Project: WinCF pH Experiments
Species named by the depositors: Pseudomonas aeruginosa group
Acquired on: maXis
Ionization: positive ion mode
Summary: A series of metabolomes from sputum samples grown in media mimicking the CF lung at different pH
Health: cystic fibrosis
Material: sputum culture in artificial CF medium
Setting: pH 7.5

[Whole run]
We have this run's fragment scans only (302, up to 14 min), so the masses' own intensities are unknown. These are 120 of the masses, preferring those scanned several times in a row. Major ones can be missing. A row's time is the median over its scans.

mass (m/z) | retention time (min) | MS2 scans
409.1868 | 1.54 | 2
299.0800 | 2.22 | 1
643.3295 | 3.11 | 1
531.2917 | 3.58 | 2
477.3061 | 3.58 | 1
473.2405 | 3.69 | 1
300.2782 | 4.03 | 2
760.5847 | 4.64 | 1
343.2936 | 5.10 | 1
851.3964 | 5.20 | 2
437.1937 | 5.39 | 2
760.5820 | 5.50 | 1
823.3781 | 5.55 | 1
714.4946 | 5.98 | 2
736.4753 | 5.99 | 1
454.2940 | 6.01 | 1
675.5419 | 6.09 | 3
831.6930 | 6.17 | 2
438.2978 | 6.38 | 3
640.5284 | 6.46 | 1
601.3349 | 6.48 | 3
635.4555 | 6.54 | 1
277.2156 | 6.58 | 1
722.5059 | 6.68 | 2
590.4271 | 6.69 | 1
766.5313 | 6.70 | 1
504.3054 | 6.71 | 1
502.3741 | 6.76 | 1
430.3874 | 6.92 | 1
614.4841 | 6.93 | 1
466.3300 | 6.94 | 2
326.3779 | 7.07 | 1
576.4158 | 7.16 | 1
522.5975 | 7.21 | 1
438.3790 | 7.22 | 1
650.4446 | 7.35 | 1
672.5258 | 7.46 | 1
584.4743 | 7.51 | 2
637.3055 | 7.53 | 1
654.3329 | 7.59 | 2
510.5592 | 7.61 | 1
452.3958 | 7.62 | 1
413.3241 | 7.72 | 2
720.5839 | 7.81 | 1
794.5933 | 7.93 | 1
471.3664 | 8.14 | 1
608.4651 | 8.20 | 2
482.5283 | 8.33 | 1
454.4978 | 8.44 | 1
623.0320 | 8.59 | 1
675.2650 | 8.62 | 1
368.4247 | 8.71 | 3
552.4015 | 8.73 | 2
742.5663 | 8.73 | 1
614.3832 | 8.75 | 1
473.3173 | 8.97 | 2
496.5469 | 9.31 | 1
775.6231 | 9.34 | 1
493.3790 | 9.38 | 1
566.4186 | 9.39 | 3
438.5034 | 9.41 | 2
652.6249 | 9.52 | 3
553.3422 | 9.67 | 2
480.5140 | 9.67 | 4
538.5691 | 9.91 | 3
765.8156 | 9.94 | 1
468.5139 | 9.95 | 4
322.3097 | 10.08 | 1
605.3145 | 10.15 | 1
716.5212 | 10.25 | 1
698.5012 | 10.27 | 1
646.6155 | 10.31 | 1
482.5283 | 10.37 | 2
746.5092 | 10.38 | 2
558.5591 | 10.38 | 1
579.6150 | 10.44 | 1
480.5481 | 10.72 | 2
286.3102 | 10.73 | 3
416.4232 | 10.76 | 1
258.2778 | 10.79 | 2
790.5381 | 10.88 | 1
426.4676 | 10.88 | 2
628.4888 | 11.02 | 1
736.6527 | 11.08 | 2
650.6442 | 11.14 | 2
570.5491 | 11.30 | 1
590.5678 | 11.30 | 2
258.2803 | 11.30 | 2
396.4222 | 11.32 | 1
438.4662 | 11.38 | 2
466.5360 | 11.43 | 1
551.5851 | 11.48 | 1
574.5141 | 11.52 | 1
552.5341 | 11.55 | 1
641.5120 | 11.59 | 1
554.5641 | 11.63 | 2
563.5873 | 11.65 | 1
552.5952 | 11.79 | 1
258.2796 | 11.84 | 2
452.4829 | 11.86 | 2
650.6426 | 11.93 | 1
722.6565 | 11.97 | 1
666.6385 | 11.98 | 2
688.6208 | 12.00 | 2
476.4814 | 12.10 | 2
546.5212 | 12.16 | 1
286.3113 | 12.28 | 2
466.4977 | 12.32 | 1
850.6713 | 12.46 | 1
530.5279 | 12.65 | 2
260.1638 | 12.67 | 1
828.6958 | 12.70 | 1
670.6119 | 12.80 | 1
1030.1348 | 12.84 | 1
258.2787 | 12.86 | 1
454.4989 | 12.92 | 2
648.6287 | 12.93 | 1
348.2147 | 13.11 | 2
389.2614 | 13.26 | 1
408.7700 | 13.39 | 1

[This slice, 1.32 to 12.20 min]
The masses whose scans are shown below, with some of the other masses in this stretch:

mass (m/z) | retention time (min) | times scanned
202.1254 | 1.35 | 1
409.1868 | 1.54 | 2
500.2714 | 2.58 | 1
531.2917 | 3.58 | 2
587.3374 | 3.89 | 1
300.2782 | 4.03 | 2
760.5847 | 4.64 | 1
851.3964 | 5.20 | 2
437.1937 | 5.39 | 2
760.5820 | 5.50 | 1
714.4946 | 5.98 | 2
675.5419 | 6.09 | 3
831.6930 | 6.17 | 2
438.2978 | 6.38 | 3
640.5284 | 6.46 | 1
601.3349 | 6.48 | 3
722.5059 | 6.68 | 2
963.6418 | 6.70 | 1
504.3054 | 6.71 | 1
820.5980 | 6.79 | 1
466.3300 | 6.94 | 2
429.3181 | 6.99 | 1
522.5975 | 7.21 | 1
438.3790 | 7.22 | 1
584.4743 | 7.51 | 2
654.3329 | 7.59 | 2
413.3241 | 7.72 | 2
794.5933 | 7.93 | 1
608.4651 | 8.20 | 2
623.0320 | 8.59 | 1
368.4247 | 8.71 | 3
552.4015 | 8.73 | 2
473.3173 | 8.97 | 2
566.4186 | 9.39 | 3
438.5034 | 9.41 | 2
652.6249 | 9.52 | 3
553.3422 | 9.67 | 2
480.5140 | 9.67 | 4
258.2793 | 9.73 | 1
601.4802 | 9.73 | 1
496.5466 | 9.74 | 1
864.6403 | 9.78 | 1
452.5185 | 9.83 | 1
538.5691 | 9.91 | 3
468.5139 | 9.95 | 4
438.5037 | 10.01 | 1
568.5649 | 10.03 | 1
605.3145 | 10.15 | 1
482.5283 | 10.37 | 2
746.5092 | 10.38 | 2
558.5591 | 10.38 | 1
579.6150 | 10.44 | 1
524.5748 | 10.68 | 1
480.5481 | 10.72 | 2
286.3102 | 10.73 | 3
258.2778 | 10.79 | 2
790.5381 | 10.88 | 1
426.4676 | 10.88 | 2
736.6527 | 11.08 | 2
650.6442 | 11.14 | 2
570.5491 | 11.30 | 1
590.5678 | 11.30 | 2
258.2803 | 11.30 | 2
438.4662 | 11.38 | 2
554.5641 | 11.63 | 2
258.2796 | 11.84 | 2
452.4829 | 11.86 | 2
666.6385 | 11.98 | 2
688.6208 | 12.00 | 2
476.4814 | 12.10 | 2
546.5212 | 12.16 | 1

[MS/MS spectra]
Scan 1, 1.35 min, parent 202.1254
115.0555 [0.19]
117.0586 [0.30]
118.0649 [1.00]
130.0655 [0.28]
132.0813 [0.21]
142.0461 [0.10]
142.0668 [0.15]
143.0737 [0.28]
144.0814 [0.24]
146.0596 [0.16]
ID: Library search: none. Formula: undetermined.

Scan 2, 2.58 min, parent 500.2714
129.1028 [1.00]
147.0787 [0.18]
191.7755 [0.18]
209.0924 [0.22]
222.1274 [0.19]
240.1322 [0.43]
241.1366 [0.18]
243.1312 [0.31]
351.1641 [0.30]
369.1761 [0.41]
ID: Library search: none. Formula: undetermined. Fragments with one fitting formula: 129.1028 C6H13N2O+.

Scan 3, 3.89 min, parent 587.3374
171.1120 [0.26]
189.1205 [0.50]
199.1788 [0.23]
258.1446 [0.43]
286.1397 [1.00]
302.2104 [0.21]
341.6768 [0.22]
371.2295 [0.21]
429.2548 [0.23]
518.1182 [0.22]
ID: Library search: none. Formula: undetermined.

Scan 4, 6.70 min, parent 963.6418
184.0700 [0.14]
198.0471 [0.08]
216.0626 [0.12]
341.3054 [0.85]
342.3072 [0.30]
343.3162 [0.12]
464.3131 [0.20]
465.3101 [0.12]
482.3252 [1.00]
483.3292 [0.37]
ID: The ion is C46H97N2O14P2+. Estimated probability 0.95. Class: Glycerophospholipids.

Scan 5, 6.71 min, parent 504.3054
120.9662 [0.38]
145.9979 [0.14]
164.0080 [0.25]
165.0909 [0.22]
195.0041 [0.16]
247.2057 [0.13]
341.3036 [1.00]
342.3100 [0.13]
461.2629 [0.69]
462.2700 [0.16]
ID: The ion is C23H48NNaO7P+. Estimated probability 0.98. Class: Glycerophospholipids.

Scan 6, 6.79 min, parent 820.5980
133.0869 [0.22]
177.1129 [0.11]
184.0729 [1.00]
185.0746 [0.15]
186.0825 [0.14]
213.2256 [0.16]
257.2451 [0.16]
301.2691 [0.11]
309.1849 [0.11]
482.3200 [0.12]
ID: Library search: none. Formula: undetermined.

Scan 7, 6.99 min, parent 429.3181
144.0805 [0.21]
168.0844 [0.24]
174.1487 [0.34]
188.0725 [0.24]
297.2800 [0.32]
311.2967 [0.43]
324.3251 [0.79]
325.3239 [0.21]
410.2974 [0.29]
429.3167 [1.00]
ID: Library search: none. Formula: undetermined. Fragments with one fitting formula: 144.0805 C10H10N+.

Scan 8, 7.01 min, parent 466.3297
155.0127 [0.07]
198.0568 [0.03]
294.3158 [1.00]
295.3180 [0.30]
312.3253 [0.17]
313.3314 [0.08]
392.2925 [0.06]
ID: Assigned product ions: 312.3253 C20H42NO+, 294.3158 C20H40N+. Likely formula C23H48NO6P ([M+H]+, ion C23H49NO6P+). Estimated probability 0.97. Class: Glycerophospholipids.
Chance of each structure for C23H48NO6P [M+H]+:
- CCCCCCCCC=CCCCCCCCCNCCOP(=O)(O)OCC(O)CO (in silico) 9%
- other 91%

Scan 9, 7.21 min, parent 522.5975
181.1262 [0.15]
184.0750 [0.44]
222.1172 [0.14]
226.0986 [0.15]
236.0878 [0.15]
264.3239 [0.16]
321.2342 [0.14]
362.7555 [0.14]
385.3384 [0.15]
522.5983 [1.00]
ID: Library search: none. Formula: undetermined.

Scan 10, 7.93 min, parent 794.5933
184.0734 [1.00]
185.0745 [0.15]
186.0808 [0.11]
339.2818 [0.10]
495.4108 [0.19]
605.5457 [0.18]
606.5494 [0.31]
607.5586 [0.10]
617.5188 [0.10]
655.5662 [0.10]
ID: Tentative composition C42H85NO10P+. This scan alone may not settle the call. Estimated probability 0.77.

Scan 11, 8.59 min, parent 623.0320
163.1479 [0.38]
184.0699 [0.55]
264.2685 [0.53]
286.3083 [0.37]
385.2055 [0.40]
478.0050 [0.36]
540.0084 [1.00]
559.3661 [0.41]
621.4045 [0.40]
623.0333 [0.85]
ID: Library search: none. Formula: undetermined. Fragments with one fitting formula: 163.1479 C12H19+.

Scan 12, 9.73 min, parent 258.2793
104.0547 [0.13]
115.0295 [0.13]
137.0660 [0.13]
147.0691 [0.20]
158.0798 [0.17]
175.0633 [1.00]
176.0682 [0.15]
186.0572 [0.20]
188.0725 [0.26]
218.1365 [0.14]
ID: Tentative composition C16H36NO+. Much of the strong signal is not assigned to this ion.

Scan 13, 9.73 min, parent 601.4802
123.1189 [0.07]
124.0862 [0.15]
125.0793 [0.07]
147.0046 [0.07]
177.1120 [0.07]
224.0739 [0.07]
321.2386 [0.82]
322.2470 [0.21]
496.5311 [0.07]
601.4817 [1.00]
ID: Tentative composition C36H66NaO5+. Estimated probability 0.61.

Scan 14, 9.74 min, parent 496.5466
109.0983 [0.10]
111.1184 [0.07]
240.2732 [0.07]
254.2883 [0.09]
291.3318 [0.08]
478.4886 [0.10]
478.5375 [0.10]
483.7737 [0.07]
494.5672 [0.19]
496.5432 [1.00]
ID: Tentative composition C33H70NO+. This scan alone may not settle the call.

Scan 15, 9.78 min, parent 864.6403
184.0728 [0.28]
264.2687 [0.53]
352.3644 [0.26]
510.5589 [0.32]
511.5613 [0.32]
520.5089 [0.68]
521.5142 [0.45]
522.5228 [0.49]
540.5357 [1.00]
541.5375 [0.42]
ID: Likely formula C46H89NO13 ([M+H]+, ion C46H90NO13+). Estimated probability 0.88. Class: Sphingolipids.

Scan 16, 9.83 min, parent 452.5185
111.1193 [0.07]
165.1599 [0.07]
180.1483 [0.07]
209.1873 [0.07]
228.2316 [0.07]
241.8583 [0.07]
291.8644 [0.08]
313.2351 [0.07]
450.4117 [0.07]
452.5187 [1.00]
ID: Tentative composition C31H66N+. This scan alone may not settle the call.

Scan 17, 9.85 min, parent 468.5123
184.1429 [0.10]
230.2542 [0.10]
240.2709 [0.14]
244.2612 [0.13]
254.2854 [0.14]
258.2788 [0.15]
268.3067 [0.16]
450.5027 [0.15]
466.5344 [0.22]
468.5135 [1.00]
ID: Tentative composition C31H66NO+. This scan alone may not settle the call.

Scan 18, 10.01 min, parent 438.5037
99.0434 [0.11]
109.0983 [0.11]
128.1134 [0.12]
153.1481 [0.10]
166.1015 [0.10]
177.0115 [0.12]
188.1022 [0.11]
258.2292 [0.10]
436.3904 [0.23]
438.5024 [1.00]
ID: Tentative composition C30H64N+. This scan alone may not settle the call. Much of the strong signal is not assigned to this ion.

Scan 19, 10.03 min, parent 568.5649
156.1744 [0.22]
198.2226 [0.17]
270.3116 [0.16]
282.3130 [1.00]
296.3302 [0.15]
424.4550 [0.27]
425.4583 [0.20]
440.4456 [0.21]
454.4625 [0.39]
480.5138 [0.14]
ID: Tentative composition C36H74NO3+. This scan alone may not settle the call.

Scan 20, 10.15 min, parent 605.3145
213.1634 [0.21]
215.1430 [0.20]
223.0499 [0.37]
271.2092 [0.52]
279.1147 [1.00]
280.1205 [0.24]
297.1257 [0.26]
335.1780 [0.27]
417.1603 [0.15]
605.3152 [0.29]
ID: Tentatively Bis (2,4-di-tert-butylphenyl) pentaerythritol diphosphite, CC(C)(C)c1ccc(OP2OCC3(CO2)COP(Oc2ccc(C(C)(C)C)cc2C(C)(C)C)OC3)c(C(C)(C)C)c1 (C33H50O6P2, [M+H]+). Estimated probability 0.50. Class: Benzene and substituted derivatives.
Chance of each structure for C33H50O6P2 [M+H]+:
- Bis (2,4-di-tert-butylphenyl) pentaerythritol diphosphite, CC(C)(C)c1ccc(OP2OCC3(CO2)COP(Oc2ccc(C(C)(C)C)cc2C(C)(C)C)OC3)c(C(C)(C)C)c1 50%
- CC(C)Cc1ccc(OP2OCC3(COP(Oc4ccc(C(C)(C)C)cc4CC(C)C)OC3)CO2)c(C(C)(C)C)c1 6%
- CC(C)(C)c1cccc(C(C)(C)C)c1OP1OCC2(CO1)COP(Oc1c(C(C)(C)C)cccc1C(C)(C)C)OC2 5%
- CC(C)Cc1cc(C(C)(C)C)ccc1OP1OCC2(CO1)COP(Oc1ccc(C(C)(C)C)cc1C(C)(C)C)OC2 3%
- other 36%

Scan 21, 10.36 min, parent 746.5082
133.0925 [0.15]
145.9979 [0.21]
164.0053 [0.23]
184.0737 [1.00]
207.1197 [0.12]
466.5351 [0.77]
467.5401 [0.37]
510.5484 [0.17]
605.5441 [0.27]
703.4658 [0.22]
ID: The ion is C41H74NNaO7P+. Estimated probability 0.91. Class: Glycerophospholipids. This ion alone may not settle the call.

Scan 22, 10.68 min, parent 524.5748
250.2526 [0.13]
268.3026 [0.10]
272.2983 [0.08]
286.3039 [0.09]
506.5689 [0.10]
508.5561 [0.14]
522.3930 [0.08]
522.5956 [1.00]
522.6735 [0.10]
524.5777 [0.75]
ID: Tentative composition C35H74NO+. This scan alone may not settle the call.

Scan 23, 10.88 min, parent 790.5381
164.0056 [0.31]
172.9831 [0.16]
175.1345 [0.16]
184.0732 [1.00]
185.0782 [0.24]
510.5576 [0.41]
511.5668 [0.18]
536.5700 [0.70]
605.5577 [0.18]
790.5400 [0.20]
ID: Tentative composition C45H77NO8P+. This scan alone may not settle the call.

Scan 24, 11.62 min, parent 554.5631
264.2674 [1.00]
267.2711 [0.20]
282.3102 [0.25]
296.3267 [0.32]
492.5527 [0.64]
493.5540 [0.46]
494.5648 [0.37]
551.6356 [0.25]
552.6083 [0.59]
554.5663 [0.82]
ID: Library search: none. Formula: undetermined.

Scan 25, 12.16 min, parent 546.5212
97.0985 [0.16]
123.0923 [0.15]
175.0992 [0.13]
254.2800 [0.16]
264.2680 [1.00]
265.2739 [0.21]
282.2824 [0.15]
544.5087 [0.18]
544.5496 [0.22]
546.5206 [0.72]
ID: Tentative composition C34H69NNaO2+. This ion alone may not settle the call.

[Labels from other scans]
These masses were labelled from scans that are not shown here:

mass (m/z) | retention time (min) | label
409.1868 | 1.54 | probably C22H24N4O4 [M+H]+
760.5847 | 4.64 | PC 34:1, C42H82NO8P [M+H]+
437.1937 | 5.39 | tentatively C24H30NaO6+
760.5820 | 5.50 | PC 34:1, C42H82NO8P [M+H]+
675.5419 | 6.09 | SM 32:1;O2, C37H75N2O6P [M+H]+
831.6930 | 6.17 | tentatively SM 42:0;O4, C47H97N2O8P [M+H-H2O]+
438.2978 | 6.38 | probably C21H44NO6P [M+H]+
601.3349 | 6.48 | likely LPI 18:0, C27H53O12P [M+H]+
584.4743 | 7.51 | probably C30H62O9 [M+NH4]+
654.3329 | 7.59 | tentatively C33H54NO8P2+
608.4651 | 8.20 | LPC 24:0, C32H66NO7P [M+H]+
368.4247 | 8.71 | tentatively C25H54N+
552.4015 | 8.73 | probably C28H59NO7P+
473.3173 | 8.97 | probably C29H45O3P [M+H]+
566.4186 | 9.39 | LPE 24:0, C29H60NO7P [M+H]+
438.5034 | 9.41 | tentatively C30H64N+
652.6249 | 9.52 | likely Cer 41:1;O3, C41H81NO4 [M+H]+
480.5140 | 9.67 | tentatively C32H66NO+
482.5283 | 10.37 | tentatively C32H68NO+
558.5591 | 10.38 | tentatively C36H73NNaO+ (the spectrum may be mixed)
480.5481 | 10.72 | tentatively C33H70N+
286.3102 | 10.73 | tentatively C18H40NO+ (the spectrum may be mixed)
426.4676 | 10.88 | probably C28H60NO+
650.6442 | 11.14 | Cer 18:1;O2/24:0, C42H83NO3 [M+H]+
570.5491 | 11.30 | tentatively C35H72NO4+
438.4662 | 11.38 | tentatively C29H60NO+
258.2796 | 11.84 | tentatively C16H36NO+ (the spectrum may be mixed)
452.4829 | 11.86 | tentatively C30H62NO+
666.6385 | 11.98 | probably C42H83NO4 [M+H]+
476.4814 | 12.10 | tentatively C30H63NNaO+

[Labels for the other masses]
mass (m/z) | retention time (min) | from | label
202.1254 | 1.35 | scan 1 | no label
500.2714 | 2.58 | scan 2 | no label
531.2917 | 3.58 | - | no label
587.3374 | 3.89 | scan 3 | no label
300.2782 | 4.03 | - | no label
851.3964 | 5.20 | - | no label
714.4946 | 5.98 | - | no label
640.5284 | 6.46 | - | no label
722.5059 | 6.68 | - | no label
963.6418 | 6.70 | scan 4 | C46H97N2O14P2+
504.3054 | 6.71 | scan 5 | C23H48NNaO7P+
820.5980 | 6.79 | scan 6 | no label
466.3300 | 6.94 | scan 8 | probably C23H48NO6P [M+H]+
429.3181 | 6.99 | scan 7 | no label
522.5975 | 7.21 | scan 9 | no label
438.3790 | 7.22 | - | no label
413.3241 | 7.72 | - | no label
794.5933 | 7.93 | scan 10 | tentatively C42H85NO10P+
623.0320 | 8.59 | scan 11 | no label
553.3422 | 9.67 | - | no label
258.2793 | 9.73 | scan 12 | tentatively C16H36NO+ (the spectrum may be mixed)
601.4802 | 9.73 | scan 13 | tentatively C36H66NaO5+
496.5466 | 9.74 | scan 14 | tentatively C33H70NO+
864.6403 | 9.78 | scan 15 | probably C46H89NO13 [M+H]+
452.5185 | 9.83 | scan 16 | tentatively C31H66N+
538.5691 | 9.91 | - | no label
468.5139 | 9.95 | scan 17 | tentatively C31H66NO+
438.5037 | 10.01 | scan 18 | tentatively C30H64N+ (the spectrum may be mixed)
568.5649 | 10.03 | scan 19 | tentatively C36H74NO3+
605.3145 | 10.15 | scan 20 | tentatively Bis (2,4-di-tert-butylphenyl) pentaerythritol diphosphite, C33H50O6P2 [M+H]+, usually a lab contaminant
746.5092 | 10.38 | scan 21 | probably C41H74NNaO7P+
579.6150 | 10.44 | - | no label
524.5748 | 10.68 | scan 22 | tentatively C35H74NO+
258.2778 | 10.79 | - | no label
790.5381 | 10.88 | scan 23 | tentatively C45H77NO8P+
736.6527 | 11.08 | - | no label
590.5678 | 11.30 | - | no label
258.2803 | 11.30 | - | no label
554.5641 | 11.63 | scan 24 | no label
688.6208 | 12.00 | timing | probably [M+Na]+ of the molecule that gives 666.6385 (C42H83NO4)
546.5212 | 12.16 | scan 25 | tentatively C34H69NNaO2+

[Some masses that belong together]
- At 11.98 min, 2 masses probably come from one molecule, C42H83NO4: 666.6385 [M+H]+ and 688.6208 [M+Na]+.